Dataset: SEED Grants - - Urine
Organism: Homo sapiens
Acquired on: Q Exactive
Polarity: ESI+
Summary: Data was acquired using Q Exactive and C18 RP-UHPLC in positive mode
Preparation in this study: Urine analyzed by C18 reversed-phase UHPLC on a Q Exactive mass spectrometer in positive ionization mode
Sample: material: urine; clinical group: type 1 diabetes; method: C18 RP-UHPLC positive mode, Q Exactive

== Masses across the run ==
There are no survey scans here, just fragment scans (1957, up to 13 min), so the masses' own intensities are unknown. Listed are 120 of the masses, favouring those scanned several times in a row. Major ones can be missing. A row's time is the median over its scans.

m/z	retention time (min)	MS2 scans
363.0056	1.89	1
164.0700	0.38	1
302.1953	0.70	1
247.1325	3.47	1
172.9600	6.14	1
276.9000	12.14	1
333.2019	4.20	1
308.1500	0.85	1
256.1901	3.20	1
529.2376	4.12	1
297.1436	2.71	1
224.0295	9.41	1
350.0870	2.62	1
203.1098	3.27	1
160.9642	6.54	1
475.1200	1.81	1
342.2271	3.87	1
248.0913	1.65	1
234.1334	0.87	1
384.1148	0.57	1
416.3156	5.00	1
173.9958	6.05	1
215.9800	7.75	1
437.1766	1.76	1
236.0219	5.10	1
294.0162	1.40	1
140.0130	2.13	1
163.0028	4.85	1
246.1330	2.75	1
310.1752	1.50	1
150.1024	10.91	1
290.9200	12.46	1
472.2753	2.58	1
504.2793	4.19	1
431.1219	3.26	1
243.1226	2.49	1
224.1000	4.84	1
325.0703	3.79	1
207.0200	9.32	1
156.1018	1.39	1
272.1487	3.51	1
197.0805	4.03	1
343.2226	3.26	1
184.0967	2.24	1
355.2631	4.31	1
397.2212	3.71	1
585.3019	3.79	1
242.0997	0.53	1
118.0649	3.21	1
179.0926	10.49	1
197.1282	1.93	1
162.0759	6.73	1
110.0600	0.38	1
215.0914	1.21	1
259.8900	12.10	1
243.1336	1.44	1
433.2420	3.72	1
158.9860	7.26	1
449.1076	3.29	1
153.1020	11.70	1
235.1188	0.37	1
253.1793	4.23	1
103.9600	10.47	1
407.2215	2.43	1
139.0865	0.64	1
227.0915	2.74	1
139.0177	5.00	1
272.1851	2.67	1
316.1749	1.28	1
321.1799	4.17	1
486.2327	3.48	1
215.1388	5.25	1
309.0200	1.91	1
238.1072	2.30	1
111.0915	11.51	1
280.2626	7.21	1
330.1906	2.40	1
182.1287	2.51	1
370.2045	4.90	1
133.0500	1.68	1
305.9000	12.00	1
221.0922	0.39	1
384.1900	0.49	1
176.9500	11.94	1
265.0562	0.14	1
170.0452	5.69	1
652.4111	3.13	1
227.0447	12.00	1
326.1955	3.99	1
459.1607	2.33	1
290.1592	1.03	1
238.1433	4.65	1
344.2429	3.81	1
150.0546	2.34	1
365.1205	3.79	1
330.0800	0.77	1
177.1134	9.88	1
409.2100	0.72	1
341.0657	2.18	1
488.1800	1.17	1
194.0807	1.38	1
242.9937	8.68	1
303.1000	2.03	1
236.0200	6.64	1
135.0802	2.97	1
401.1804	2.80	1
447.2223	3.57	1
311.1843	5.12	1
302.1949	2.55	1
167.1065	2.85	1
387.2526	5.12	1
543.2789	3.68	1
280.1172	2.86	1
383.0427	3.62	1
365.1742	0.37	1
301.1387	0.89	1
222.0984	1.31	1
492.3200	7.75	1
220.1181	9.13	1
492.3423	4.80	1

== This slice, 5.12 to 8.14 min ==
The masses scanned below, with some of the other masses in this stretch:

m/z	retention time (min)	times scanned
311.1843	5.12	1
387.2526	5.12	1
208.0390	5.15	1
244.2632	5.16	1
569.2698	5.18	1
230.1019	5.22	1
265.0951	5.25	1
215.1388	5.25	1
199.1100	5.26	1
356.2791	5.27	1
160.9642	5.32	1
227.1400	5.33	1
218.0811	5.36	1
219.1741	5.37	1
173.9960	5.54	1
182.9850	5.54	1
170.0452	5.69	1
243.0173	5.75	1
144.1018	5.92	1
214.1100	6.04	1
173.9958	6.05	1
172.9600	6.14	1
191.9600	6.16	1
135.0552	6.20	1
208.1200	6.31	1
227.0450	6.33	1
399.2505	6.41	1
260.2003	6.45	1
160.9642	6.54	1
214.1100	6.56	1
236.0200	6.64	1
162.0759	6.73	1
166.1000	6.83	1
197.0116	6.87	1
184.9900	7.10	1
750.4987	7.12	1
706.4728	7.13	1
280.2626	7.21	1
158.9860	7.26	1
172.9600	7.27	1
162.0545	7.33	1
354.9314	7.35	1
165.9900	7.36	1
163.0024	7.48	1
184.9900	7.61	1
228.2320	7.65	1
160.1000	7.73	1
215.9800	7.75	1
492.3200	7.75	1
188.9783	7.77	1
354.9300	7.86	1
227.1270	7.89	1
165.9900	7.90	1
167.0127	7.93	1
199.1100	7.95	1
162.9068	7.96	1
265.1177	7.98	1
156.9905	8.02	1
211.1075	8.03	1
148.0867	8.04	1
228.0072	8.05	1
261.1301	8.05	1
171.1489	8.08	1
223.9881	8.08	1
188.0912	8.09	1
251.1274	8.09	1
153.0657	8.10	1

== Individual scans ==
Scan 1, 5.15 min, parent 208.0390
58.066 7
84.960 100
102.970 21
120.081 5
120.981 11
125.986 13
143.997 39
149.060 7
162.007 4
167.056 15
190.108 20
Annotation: Likely calcium adduct ion: CaC7H10N3O2+. Estimated probability 0.80.

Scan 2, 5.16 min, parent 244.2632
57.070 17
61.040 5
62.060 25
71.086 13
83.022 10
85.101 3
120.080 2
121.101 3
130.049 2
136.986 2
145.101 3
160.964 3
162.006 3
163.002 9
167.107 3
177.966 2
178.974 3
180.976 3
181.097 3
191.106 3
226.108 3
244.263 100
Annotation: C15H34NO+; most likely C15H33NO as [M+H]+. No structure assigned. Estimated probability 0.89.
Candidates for C15H33NO [M+H]+, with the chance of each: 2-(tridecan-2-ylamino)ethanol, CCCCCCCCCCCC(C)NCCO, p=0.34; 2-tridecoxyethanamine, CCCCCCCCCCCCCOCCN, p=0.06; none of these, p=0.60
Assigned peaks: 57.070 C4H9+; 62.060 C2H8NO+; 71.086 C5H11+; 85.101 C6H13+; 244.263 C15H34NO+ precursor

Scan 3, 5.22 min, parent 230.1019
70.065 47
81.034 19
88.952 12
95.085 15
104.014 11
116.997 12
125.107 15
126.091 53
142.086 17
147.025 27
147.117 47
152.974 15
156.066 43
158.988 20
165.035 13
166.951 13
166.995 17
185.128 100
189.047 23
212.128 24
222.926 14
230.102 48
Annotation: Best ion formula, uncertain: C10H16NO5+. This spectrum alone may not be enough to confirm it.

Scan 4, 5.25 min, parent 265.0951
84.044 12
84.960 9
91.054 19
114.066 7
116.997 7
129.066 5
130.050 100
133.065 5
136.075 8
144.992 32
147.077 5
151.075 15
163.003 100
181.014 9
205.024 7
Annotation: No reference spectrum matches. Formula: undetermined. Low-mass fragments fit 130.050 C5H8NO3+, 129.066 C5H9N2O2+, 91.054 C7H7+, 84.044 C4H6NO+. Often a marker: 91.054 (benzyl or tropylium); isomers are possible.

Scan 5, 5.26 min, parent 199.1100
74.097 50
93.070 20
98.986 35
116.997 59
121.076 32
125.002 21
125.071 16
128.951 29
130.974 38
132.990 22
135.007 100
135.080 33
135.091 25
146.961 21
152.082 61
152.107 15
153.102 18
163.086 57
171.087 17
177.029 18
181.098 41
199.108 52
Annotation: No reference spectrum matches. Formula: undetermined. Low-mass fragments fit 93.070 C7H9+, 74.097 C4H12N+.

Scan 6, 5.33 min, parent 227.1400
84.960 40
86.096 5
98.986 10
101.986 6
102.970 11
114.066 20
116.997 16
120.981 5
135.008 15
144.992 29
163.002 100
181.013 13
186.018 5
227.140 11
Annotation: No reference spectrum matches. Formula: undetermined. Low-mass fragments fit 86.096 C5H12N+.

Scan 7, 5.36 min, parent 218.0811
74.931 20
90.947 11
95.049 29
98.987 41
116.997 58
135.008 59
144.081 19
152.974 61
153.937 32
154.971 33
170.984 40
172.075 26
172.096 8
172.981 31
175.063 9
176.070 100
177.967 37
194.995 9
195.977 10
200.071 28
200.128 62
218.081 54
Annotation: Best ion formula, uncertain: C12H12NO3+. This spectrum alone may not be enough to confirm it. Much of the strong signal is not assigned to this ion.

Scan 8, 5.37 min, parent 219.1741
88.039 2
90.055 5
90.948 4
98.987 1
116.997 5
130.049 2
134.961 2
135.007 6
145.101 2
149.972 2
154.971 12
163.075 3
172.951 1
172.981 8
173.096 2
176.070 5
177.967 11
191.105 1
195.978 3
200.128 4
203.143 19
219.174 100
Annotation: Best ion formula, uncertain: C15H23O+.

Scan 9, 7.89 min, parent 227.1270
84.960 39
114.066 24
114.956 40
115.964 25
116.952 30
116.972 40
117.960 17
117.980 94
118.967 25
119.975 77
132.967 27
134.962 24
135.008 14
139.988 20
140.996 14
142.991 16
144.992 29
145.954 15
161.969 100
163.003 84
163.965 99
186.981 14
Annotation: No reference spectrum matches. Formula: undetermined. Low-mass fragments fit 114.066 C4H8N3O+.

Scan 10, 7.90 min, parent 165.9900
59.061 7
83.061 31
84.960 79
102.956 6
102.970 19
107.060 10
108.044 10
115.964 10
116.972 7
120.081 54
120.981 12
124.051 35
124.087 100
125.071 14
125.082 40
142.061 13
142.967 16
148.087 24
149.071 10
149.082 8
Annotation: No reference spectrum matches. Formula: undetermined.

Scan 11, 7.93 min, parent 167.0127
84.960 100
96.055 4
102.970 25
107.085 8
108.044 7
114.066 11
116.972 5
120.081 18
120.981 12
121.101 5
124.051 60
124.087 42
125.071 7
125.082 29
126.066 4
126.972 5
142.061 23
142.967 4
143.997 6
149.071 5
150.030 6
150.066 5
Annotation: Likely inorganic or metal-containing ion. This scan alone may not settle the call. Estimated probability 0.78.

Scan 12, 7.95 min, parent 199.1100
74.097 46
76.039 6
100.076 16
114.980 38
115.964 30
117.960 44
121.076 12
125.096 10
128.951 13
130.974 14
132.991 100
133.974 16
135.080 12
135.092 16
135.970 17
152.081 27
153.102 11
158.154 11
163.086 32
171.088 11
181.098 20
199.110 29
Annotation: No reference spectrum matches. Formula: undetermined. Low-mass fragments fit 135.080 C9H11O+, 125.096 C8H13O+, 121.076 C7H9N2+, 74.097 C4H12N+.

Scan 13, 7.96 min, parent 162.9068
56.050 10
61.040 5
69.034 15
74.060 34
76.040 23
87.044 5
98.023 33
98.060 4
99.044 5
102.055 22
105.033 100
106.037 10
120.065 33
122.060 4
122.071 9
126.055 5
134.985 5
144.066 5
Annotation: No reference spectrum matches. Formula: undetermined.

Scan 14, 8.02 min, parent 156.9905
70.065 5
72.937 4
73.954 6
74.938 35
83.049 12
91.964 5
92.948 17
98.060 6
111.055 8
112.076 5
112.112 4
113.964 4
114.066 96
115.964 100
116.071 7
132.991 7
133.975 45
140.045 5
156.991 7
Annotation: Likely inorganic or metal-containing ion. This scan alone may not settle the call. Estimated probability 0.78.

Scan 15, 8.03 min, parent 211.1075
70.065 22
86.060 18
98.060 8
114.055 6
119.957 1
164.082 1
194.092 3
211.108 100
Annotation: [M+H]+ of C10H14N2O3; a weak lead is Cyclic-Pro-hyp, O=C1C2CC(O)CN2C(=O)C2CCCN12 or something close to it. Estimated probability 0.61.
Assigned peaks: 70.065 C4H8N+; 86.060 C4H8NO+; 98.060 C5H8NO+; 114.055 C5H8NO2+; 211.108 C10H15N2O3+ precursor

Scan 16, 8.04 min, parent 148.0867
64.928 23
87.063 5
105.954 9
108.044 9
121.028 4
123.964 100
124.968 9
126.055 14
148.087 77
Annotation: Best ion formula, uncertain: C8H10N3+. This ion alone may not settle the call. Much of the strong signal is not assigned to this ion.

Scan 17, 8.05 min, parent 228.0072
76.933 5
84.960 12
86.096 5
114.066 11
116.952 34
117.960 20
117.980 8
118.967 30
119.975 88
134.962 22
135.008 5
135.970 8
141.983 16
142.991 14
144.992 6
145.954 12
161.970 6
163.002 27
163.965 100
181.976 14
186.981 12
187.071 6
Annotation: Likely inorganic or metal-containing ion. Estimated probability 0.80.

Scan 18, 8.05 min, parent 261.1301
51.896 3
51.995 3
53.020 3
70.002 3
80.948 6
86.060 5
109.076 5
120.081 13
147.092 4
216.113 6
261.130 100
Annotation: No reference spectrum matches. Formula: undetermined.

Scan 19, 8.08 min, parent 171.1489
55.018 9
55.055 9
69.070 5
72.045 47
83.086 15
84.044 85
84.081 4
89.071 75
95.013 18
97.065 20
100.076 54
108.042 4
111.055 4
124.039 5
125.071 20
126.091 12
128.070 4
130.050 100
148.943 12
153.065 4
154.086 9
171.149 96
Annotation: Ion formula C9H19N2O+; adduct and structure open. Estimated probability 1.00.
Assigned peaks: 55.018 C3H3O+; 55.055 C4H7+; 69.070 C5H9+; 72.045 C3H6NO+; 83.086 C6H11+; 84.044 C4H6NO+; 84.081 C5H10N+; 89.071 C3H9N2O+; 97.065 C6H9O+; 100.076 C5H10NO+; 126.091 C7H12NO+; 171.149 C9H19N2O+ precursor

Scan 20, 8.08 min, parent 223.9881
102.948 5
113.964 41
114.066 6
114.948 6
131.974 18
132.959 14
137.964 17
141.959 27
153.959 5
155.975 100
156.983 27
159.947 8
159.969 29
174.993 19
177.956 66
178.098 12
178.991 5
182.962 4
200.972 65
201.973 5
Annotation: Likely inorganic or metal-containing ion. Estimated probability 0.80.

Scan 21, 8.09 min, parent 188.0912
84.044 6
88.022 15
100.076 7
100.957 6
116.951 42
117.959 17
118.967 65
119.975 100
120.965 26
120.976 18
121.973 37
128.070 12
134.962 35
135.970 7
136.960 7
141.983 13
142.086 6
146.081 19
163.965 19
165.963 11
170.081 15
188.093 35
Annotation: Best ion formula, uncertain: C8H14NO4+. This spectrum alone may not be enough to confirm it. Much of the strong signal is not assigned to this ion.

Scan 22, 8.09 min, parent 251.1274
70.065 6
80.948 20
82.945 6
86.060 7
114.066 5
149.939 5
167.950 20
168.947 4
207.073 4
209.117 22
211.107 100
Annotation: Best ion formula, uncertain: C14H19O4+. This spectrum alone may not be enough to confirm it. Much of the strong signal is not assigned to this ion.

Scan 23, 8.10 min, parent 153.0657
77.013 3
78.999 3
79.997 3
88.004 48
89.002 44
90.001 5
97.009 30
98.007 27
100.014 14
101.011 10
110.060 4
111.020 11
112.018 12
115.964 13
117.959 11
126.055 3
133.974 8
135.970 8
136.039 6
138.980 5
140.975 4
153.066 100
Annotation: Best ion formula, uncertain: C7H9N2O2+.

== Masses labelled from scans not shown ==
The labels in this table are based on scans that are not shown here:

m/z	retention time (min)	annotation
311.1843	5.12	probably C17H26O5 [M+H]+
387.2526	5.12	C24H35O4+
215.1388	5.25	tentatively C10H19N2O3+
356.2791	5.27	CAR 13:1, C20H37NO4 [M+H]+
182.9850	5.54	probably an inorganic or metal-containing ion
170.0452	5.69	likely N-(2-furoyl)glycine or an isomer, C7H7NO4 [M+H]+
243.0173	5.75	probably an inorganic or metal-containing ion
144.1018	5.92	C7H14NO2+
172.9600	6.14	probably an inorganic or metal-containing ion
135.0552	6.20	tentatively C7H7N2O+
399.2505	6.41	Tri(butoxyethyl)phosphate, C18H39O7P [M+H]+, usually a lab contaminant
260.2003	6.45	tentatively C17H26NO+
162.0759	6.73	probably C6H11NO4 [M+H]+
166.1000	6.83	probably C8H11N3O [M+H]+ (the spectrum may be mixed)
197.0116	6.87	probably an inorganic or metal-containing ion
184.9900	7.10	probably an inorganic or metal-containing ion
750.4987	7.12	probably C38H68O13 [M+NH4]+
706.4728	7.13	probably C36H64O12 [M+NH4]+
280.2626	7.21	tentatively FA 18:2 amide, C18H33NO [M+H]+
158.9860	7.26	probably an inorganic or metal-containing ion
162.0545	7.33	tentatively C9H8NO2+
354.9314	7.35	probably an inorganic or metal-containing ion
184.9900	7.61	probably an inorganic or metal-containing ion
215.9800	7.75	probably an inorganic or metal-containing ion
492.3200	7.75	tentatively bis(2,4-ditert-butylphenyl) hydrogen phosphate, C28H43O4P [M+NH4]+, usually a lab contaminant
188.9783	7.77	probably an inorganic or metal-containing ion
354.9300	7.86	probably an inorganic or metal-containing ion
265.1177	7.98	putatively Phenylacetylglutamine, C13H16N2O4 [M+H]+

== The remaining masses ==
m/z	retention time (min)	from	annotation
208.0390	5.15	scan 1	probably a calcium adduct ion
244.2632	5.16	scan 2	probably C15H33NO [M+H]+
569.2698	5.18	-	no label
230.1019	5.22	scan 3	tentatively C10H16NO5+
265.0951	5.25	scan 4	no label
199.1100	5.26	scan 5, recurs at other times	no label (perhaps background, or a peak's tail)
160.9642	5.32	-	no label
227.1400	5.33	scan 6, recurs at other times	no label (perhaps background, or a peak's tail)
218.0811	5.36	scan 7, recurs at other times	tentatively C12H12NO3+ (the spectrum may be mixed) (perhaps background, or a peak's tail)
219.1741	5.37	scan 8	tentatively C15H23O+
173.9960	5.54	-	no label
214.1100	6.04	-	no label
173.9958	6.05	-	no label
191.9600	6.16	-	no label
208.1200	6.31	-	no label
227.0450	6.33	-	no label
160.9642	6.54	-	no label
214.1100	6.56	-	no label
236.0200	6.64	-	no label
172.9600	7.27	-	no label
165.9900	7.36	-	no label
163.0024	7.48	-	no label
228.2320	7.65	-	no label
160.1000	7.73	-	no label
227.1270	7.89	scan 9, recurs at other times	no label (perhaps background, or a peak's tail)
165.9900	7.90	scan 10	no label
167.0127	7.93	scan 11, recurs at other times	probably an inorganic or metal-containing ion (perhaps background, or a peak's tail)
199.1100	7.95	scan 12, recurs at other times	no label (perhaps background, or a peak's tail)
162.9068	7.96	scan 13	no label
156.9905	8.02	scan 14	probably an inorganic or metal-containing ion
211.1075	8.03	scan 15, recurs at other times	tentatively Cyclic-Pro-hyp or an isomer, C10H14N2O3 [M+H]+ (perhaps background, or a peak's tail)
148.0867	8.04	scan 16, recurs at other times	tentatively C8H10N3+ (the spectrum may be mixed) (perhaps background, or a peak's tail)
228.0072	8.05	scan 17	probably an inorganic or metal-containing ion
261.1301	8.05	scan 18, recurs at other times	no label (perhaps background, or a peak's tail)
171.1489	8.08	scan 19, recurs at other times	C9H19N2O+ (perhaps background, or a peak's tail)
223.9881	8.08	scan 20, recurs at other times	probably an inorganic or metal-containing ion (perhaps background, or a peak's tail)
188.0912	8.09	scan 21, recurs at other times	tentatively C8H14NO4+ (the spectrum may be mixed) (perhaps background, or a peak's tail)
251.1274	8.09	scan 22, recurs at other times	tentatively C14H19O4+ (the spectrum may be mixed) (perhaps background, or a peak's tail)
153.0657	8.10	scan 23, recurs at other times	tentatively C7H9N2O2+ (perhaps background, or a peak's tail)